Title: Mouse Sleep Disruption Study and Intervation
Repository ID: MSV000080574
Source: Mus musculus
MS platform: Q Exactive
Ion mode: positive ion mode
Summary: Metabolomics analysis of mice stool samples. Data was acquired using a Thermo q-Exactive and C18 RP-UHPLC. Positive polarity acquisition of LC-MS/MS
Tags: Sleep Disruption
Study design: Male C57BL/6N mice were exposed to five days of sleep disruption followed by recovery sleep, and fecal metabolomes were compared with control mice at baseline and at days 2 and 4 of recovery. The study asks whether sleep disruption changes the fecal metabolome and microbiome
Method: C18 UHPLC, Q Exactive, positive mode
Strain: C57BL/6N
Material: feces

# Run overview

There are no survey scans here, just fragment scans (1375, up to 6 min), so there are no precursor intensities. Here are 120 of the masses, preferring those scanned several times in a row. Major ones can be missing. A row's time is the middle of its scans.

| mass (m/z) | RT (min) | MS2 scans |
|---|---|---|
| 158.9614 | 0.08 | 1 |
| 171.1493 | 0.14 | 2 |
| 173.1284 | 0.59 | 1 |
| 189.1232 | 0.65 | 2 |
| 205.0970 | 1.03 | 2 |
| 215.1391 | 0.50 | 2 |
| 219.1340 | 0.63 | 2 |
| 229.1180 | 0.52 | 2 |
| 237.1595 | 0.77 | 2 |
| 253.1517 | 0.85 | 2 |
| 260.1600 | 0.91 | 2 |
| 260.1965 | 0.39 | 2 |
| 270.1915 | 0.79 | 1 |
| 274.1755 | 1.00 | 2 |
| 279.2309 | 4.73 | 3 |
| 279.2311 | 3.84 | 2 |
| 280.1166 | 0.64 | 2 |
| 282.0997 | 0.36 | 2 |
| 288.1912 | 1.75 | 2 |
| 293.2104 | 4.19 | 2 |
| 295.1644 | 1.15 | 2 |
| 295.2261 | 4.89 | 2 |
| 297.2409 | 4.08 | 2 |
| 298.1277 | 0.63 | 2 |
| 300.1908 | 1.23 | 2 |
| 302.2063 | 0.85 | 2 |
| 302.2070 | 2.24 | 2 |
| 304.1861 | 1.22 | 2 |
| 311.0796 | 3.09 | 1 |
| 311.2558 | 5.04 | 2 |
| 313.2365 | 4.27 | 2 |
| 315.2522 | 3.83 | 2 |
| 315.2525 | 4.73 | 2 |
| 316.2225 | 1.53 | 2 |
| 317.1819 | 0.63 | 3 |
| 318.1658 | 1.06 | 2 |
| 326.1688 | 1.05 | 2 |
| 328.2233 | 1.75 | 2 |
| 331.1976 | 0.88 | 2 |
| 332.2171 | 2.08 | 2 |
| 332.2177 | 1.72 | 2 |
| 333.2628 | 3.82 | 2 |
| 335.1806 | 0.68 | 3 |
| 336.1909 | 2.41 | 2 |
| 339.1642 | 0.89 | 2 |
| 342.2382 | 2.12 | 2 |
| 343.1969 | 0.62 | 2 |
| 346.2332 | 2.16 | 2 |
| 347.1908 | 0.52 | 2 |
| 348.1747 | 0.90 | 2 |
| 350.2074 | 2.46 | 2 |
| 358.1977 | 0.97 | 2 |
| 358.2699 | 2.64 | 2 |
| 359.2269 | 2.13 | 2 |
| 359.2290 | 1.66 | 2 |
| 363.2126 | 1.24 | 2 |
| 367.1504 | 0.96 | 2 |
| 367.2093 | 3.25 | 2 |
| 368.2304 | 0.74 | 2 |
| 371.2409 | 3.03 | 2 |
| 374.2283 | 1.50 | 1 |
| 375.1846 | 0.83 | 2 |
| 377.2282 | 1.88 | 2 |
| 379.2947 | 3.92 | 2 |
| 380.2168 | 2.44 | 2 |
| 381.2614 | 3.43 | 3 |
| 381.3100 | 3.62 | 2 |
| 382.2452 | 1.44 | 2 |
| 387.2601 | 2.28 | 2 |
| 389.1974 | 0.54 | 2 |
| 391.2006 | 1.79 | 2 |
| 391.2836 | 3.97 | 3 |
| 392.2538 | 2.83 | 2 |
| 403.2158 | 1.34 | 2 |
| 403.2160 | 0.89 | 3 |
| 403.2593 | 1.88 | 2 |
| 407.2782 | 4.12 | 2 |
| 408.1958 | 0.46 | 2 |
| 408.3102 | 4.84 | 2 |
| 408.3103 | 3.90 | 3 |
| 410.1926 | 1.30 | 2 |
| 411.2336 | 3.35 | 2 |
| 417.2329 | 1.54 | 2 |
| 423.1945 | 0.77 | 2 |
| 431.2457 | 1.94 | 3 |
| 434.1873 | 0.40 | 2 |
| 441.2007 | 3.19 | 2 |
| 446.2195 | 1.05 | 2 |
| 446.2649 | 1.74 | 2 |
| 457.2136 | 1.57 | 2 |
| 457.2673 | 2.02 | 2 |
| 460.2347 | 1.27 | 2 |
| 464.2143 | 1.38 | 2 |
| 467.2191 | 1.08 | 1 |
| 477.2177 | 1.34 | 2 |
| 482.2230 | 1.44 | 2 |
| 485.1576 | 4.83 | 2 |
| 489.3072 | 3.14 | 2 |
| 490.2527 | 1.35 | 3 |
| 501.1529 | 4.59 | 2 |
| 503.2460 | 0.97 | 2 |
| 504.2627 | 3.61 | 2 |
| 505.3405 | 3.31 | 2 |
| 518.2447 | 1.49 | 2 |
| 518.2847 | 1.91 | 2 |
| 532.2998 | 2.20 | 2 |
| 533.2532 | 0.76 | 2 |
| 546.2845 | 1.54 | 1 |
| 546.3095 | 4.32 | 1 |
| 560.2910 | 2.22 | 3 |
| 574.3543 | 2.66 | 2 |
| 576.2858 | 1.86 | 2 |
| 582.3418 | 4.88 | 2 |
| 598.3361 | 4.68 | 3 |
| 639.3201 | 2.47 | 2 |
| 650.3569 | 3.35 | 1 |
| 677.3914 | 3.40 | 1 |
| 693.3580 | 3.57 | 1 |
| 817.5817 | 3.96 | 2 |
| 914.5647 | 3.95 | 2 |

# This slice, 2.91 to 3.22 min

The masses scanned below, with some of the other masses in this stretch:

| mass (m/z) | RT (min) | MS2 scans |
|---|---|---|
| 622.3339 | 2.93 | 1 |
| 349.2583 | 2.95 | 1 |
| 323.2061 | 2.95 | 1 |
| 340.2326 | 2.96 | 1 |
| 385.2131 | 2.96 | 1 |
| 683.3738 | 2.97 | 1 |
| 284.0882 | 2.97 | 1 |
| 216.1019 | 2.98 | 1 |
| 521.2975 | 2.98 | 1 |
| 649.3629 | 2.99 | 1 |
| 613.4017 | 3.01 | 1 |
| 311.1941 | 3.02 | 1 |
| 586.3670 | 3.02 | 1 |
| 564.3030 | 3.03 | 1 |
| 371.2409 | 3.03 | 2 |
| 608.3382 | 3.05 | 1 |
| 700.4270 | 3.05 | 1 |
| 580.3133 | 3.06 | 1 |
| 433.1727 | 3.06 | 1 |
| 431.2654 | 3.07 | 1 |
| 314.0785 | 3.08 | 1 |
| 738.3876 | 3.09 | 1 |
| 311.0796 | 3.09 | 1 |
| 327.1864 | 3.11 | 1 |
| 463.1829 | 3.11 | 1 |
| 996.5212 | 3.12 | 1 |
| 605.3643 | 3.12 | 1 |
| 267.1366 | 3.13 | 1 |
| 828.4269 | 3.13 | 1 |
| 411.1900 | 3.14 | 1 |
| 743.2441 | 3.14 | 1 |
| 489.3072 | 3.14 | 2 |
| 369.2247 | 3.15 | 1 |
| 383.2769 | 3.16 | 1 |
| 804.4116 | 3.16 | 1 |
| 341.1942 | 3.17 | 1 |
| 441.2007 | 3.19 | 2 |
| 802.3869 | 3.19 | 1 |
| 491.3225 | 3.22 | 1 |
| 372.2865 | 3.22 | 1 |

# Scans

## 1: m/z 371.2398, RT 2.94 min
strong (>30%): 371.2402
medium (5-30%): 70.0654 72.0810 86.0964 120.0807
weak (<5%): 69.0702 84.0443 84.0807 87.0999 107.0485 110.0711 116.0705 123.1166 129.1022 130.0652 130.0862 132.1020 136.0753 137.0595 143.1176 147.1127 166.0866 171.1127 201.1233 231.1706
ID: Small ions: 166.0866 C9H12NO2+, 132.1020 C6H14NO2+, 116.0705 C5H10NO2+, 86.0964 C5H12N+, 84.0807 C5H10N+, 72.0810 C4H10N+, 70.0654 C4H8N+. Often a marker: 86.0964 (leucine or isoleucine immonium), 70.0654 (proline immonium); isomers are possible.

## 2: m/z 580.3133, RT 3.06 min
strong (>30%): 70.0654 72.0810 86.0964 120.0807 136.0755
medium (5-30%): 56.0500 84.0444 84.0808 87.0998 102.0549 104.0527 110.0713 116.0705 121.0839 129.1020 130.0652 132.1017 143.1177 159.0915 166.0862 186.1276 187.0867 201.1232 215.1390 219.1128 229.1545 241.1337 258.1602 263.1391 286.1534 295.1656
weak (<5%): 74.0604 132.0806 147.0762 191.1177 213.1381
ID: Small ions: 159.0915 C10H11N2+, 143.1177 C7H15N2O+, 132.1017 C6H14NO2+, 130.0652 C9H8N+, 116.0705 C5H10NO2+, 102.0549 C4H8NO2+, 86.0964 C5H12N+, 84.0808 C5H10N+, 84.0444 C4H6NO+, 72.0810 C4H10N+, 70.0654 C4H8N+, 56.0500 C3H6N+. Often a marker: 159.0915 (tryptophan immonium), 86.0964 (leucine or isoleucine immonium), 70.0654 (proline immonium); isomers are possible.

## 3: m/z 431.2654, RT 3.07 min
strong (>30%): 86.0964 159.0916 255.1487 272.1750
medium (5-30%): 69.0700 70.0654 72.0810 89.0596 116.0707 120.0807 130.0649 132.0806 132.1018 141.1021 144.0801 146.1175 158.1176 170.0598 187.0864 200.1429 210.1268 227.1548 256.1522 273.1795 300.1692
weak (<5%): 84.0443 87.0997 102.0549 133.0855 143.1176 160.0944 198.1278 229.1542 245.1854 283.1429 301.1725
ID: Tentatively CCC(C)C(NC(=O)C(N)Cc1c[nH]c2ccccc12)C(=O)NC(CC(C)C)C(=O)O or a related isomer (C23H34N4O4, [M+H]+).
Peak assignments: 300.1692 C17H22N3O2+ | 283.1429 C17H19N2O2+ | 272.1750 C16H22N3O+ | 255.1487 C16H19N2O+ | 245.1854 C12H25N2O3+ | 227.1548 C15H19N2+ | 210.1268 C15H16N+ | 200.1429 C14H18N+ | 198.1278 C14H16N+ | 187.0864 C11H11N2O+ | 170.0598 C11H8NO+ | 159.0916 C10H11N2+ | 158.1176 C8H16NO2+ | 146.1175 C7H16NO2+ | 144.0801 C10H10N+ | 143.1176 C7H15N2O+ | 141.1021 C7H13N2O+ | 132.1018 C6H14NO2+ | 132.0806 C9H10N+ | 130.0649 C9H8N+ | 116.0707 C5H10NO2+ | 102.0549 C4H8NO2+ | 86.0964 C5H12N+ | 84.0443 C4H6NO+ | 72.0810 C4H10N+ | 70.0654 C4H8N+ | 69.0700 C5H9+
Possible structures for C23H34N4O4 [M+H]+ (probability): CCC(C)C(NC(=O)C(N)Cc1c[nH]c2ccccc12)C(=O)NC(CC(C)C)C(=O)O, p=0.13 | CCC(C)C(NC(=O)C(CC(C)C)NC(=O)C(N)Cc1c[nH]c2ccccc12)C(=O)O, p=0.11 | CCC(C)C(NC(=O)C(NC(=O)C(N)Cc1c[nH]c2ccccc12)C(C)CC)C(=O)O, p=0.09 | CC(C)CC(NC(=O)C(CC(C)C)NC(=O)C(N)Cc1c[nH]c2ccccc12)C(=O)O, p=0.09 | not listed, p=0.58

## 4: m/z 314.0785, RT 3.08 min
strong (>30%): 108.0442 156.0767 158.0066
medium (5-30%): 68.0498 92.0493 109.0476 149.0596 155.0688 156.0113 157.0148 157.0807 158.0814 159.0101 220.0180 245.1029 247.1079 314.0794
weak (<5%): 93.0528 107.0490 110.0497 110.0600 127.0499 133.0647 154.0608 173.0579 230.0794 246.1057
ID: Small ions: 158.0814 C7H12NO3+, 108.0442 C6H6NO+, 92.0493 C6H6N+, 68.0498 C4H6N+.

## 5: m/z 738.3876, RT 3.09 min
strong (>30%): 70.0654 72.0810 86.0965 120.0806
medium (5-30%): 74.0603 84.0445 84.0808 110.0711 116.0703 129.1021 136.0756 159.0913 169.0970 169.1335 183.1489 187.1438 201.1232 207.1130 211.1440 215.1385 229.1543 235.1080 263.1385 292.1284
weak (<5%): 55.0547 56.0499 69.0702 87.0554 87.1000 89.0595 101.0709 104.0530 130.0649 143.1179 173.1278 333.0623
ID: Small ions: 169.1335 C9H17N2O+, 169.0970 C8H13N2O2+, 159.0913 C10H11N2+, 116.0703 C5H10NO2+, 110.0711 C5H8N3+, 86.0965 C5H12N+, 84.0808 C5H10N+, 84.0445 C4H6NO+, 74.0603 C3H8NO+, 72.0810 C4H10N+, 70.0654 C4H8N+. Often a marker: 86.0965 (leucine or isoleucine immonium), 70.0654 (proline immonium); isomers are possible.

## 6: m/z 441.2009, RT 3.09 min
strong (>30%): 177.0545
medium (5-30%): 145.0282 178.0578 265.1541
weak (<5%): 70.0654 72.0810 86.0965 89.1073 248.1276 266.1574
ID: Putatively Diferuloyl putrescine (C24H28N2O6, [M+H]+): COc1cc(C=CC(=O)NCCCCNC(=O)C=Cc2ccc(O)c(OC)c2)ccc1O.
Peak assignments: 265.1541 C14H21N2O3+ (piece *NCCCCNC(=O)C=Cc1ccc(O)c(OC)c1) | 248.1276 C14H18NO3+ (piece *CCCCNC(=O)C=Cc1ccc(O)c(OC)c1) | 177.0545 C10H9O3+ feruloyl acylium | 145.0282 C9H5O2+

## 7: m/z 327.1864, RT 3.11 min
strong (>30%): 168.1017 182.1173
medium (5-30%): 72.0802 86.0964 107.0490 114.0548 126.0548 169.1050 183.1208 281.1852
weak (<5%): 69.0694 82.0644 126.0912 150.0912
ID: Small ions: 126.0548 C6H8NO2+, 114.0548 C5H8NO2+, 107.0490 C7H7O+, 86.0964 C5H12N+, 72.0802 C4H10N+.

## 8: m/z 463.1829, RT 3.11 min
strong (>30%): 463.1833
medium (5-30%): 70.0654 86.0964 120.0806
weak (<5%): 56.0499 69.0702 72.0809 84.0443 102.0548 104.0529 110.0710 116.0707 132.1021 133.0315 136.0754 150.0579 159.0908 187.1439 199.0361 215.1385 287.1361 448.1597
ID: Appears at about the same time as scan 6, and together they fit one molecule, C24H28N2O6, as [M+H]+ there and [M+Na]+ here. Tentatively Diferuloyl putrescine, COc1cc(C=CC(=O)NCCCCNC(=O)C=Cc2ccc(O)c(OC)c2)ccc1O (C24H28N2O6, [M+Na]+).
Peak assignments: 463.1833 C24H28N2NaO6+ precursor | 448.1597 C23H25N2NaO6+• | 287.1361 C14H20N2NaO3+ | 215.1385 C10H19N2O3+ | 199.0361 C10H8NaO3+ | 187.1439 C9H19N2O2+ | 132.1021 C6H14NO2+ | 116.0707 C5H10NO2+ | 102.0548 C4H8NO2+ | 86.0964 C5H12N+ | 84.0443 C4H6NO+ | 72.0809 C4H10N+ | 70.0654 C4H8N+ | 69.0702 C5H9+ | 56.0499 C3H6N+
Possible structures for C24H28N2O6 [M+Na]+ (probability): Diferuloyl putrescine, COc1cc(C=CC(=O)NCCCCNC(=O)C=Cc2ccc(O)c(OC)c2)ccc1O, p=0.64 | COc1ccc(C=CC(=O)NCCCCNC(=O)C=Cc2ccc(OC)c(O)c2)cc1O, p=0.05 | not listed, p=0.31

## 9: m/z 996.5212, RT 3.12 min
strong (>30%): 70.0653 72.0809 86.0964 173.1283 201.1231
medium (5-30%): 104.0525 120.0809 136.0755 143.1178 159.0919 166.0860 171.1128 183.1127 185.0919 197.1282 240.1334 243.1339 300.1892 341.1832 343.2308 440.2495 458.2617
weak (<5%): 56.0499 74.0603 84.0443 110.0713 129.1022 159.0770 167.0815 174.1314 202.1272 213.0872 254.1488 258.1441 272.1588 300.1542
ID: Small ions: 173.1283 C8H17N2O2+, 171.1128 C8H15N2O2+, 159.0919 C10H11N2+, 143.1178 C7H15N2O+, 86.0964 C5H12N+, 72.0809 C4H10N+, 70.0653 C4H8N+. Often a marker: 86.0964 (leucine or isoleucine immonium), 70.0653 (proline immonium); isomers are possible.

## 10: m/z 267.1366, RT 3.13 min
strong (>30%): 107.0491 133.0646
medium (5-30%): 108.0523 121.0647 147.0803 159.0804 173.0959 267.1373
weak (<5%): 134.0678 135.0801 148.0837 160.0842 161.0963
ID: C18H19O2+; most likely C18H18O2 as [M+H]+. No structure assigned.
Peak assignments: 267.1373 C18H19O2+ precursor | 173.0959 C12H13O+ loss of C6H6O | 159.0804 C11H11O+ | 147.0803 C10H11O+ | 133.0646 C9H9O+ | 121.0647 C8H9O+ | 107.0491 C7H7O+
Possible structures for C18H18O2 [M+H]+ (probability): 4b,5,6,10b,11,12-hexahydrochrysene-2,8-diol, Oc1ccc2c(c1)CCC1c3ccc(O)cc3CCC21, p=0.08 | Oc1ccc2c(c1)CCC1(C2)Cc2ccc(O)cc2C1, p=0.05 | Oc1ccc2c(c1)CC1(CC2)Cc2ccc(O)cc2C1, p=0.04 | not listed, p=0.83

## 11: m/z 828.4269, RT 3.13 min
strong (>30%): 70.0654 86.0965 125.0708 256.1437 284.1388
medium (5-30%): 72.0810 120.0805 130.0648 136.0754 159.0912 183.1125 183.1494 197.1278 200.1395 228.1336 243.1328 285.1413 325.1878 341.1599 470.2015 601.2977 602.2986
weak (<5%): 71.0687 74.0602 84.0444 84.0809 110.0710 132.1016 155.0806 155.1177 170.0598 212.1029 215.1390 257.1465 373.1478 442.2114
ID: Small ions: 159.0912 C10H11N2+, 130.0648 C9H8N+, 125.0708 C6H9N2O+, 86.0965 C5H12N+, 72.0810 C4H10N+, 70.0654 C4H8N+. Often a marker: 159.0912 (tryptophan immonium), 86.0965 (leucine or isoleucine immonium), 70.0654 (proline immonium); isomers are possible.

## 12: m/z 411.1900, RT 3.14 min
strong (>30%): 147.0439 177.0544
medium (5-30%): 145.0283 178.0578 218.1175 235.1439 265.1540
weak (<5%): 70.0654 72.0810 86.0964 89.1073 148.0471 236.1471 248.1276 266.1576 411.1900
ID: [M+H]+ of C23H26N2O5, probably COc1cc(C=CC(=O)NCCCCNC(=O)C=Cc2ccc(O)cc2)ccc1O.
Peak assignments: 411.1900 C23H27N2O5+ precursor | 265.1540 C14H21N2O3+ | 235.1439 C13H19N2O2+ (piece *NCCCCNC(=O)C=Cc1ccc(O)cc1) | 218.1175 C13H16NO2+ (piece *CCCCNC(=O)C=Cc1ccc(O)cc1) | 177.0544 C10H9O3+ feruloyl acylium | 147.0439 C9H7O2+ coumaroyl acylium | 145.0283 C9H5O2+ | 89.1073 C4H13N2+ | 72.0810 C4H10N+
Possible structures for C23H26N2O5 [M+H]+ (probability): COc1cc(C=CC(=O)NCCCCNC(=O)C=Cc2ccc(O)cc2)ccc1O, p=0.72 | Coumaroyl feruloylputrescine, COc1cc(C=CC(=O)N(CCCCN)C(=O)C=Cc2ccc(O)cc2)ccc1O, p=0.04 | not listed, p=0.24

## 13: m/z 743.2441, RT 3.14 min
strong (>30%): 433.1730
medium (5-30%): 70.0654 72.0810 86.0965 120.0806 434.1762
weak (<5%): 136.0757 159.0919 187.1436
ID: Small ions: 86.0965 C5H12N+, 72.0810 C4H10N+, 70.0654 C4H8N+. Often a marker: 86.0965 (leucine or isoleucine immonium); isomers are possible. Tentative formulas, best first: C27H43N4O20+ 0.38.

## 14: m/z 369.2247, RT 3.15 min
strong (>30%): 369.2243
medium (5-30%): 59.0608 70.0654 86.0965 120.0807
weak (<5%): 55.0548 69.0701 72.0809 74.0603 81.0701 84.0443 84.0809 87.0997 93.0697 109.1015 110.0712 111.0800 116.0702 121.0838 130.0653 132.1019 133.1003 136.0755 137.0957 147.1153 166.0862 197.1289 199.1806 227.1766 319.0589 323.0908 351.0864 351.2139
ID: Neutral losses: H2O to 351.2139. Small ions: 132.1019 C6H14NO2+, 116.0702 C5H10NO2+, 86.0965 C5H12N+, 84.0809 C5H10N+, 84.0443 C4H6NO+, 72.0809 C4H10N+, 70.0654 C4H8N+, 69.0701 C5H9+, 59.0608 C2H7N2+. Often a marker: 86.0965 (leucine or isoleucine immonium), 70.0654 (proline immonium); isomers are possible. Tentative formulas, best first: C16H29N6O4+ 0.48.

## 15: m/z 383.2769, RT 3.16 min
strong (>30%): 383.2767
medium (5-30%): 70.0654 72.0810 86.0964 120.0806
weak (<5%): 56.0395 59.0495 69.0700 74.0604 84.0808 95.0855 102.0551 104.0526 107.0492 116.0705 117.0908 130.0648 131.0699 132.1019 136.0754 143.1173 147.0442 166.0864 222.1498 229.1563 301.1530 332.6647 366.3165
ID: Small ions: 132.1019 C6H14NO2+, 130.0648 C9H8N+, 116.0705 C5H10NO2+, 86.0964 C5H12N+, 84.0808 C5H10N+, 72.0810 C4H10N+, 70.0654 C4H8N+, 59.0495 C3H7O+. Often a marker: 86.0964 (leucine or isoleucine immonium), 70.0654 (proline immonium); isomers are possible.

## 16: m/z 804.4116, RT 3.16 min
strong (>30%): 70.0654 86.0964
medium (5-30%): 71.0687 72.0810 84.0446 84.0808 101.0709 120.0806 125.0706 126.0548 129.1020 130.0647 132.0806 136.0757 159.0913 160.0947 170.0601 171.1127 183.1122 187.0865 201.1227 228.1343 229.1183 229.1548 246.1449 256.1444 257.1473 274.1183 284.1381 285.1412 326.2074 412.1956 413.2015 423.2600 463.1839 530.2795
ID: Tentative composition C38H58N7O12+. Another ion of the same compound would help confirm this.
Peak assignments: 284.1381 C16H18N3O2+ | 274.1183 C14H16N3O3+ | 256.1444 C15H18N3O+ | 229.1548 C11H21N2O3+ | 228.1343 C10H18N3O3+ | 201.1227 C9H17N2O3+ | 187.0865 C11H11N2O+ | 183.1122 C9H15N2O2+ | 171.1127 C8H15N2O2+ | 170.0601 C11H8NO+ | 159.0913 C10H11N2+ | 132.0806 C9H10N+ | 130.0647 C9H8N+ | 126.0548 C6H8NO2+ | 125.0706 C6H9N2O+ | 101.0709 C4H9N2O+ | 86.0964 C5H12N+ | 84.0808 C5H10N+ | 84.0446 C4H6NO+ | 72.0810 C4H10N+ | 70.0654 C4H8N+

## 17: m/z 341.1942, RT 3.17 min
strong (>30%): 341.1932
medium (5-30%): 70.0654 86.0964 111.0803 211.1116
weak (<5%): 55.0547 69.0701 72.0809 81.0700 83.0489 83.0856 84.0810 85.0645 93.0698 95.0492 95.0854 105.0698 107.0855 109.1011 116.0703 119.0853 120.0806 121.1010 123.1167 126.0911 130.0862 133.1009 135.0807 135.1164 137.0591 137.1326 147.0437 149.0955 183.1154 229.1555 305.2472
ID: Small ions: 137.1326 C10H17+, 135.1164 C10H15+, 135.0807 C9H11O+, 133.1009 C10H13+, 130.0862 C6H12NO2+, 126.0911 C7H12NO+, 123.1167 C9H15+, 121.1010 C9H13+, 119.0853 C9H11+, 116.0703 C5H10NO2+, 111.0803 C7H11O+, 109.1011 C8H13+, 107.0855 C8H11+, 105.0698 C8H9+, 95.0854 C7H11+, 95.0492 C6H7O+, 93.0698 C7H9+, 86.0964 C5H12N+, 84.0810 C5H10N+, 83.0856 C6H11+, 81.0700 C6H9+, 72.0809 C4H10N+, 70.0654 C4H8N+, 69.0701 C5H9+, 55.0547 C4H7+. Often a marker: 86.0964 (leucine or isoleucine immonium), 70.0654 (proline immonium); isomers are possible.

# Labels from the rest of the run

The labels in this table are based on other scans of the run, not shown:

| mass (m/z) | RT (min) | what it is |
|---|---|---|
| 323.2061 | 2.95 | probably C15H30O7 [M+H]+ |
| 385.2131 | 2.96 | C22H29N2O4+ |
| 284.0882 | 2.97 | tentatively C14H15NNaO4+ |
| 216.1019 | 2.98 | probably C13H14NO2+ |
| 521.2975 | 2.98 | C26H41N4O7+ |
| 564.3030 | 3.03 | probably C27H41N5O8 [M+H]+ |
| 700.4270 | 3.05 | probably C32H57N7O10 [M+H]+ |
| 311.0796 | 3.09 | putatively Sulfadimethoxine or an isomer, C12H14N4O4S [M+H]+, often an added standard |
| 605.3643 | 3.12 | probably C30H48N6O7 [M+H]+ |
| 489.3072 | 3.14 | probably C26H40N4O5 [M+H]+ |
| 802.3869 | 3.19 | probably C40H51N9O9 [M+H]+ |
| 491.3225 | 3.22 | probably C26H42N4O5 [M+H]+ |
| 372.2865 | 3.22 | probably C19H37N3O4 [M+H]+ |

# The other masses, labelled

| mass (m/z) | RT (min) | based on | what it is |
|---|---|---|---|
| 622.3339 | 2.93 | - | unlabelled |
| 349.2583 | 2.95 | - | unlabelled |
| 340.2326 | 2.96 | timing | probably [M+NH4]+ of the molecule that gives 323.2061 (C15H30O7) |
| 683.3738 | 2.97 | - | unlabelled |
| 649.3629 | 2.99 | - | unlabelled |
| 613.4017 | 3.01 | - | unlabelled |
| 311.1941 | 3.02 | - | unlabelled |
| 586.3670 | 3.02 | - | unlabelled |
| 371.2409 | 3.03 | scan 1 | unlabelled |
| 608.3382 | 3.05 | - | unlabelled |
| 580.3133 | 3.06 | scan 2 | unlabelled |
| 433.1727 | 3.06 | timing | probably [M+Na]+ of the molecule that gives 411.1900 (C23H26N2O5) |
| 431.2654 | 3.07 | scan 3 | tentatively CCC(C)C(NC(=O)C(N)Cc1c[nH]c2ccccc12)C(=O)NC(CC(C)C)C(=O)O or an isomer, C23H34N4O4 [M+H]+ |
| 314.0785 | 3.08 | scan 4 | unlabelled |
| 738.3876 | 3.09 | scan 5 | unlabelled |
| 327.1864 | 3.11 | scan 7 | unlabelled |
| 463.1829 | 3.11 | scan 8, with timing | probably [M+Na]+ of the molecule that gives 441.2007 (putatively Diferuloyl putrescine) |
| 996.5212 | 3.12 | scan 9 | unlabelled |
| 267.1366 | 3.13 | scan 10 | probably C18H18O2 [M+H]+ |
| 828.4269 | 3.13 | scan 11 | unlabelled |
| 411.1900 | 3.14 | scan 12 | likely COc1cc(C=CC(=O)NCCCCNC(=O)C=Cc2ccc(O)cc2)ccc1O, C23H26N2O5 [M+H]+ |
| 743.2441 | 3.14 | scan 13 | unlabelled |
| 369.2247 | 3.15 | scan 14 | unlabelled |
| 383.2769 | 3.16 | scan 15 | unlabelled |
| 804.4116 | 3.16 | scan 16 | tentatively C38H58N7O12+ |
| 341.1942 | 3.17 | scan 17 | unlabelled |
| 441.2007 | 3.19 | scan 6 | putatively Diferuloyl putrescine, C24H28N2O6 [M+H]+ |

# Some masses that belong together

- At 2.95 min, 2 masses probably come from one molecule, C15H30O7: 323.2061 [M+H]+ and 340.2326 [M+NH4]+.
- At 3.14 min, 2 masses probably come from one molecule, likely COc1cc(C=CC(=O)NCCCCNC(=O)C=Cc2ccc(O)cc2)ccc1O (C23H26N2O5): 411.1900 [M+H]+ and 433.1727 [M+Na]+.
- At 3.19 min, 2 masses probably come from one molecule, putatively Diferuloyl putrescine (C24H28N2O6): 441.2007 [M+H]+ and 463.1829 [M+Na]+.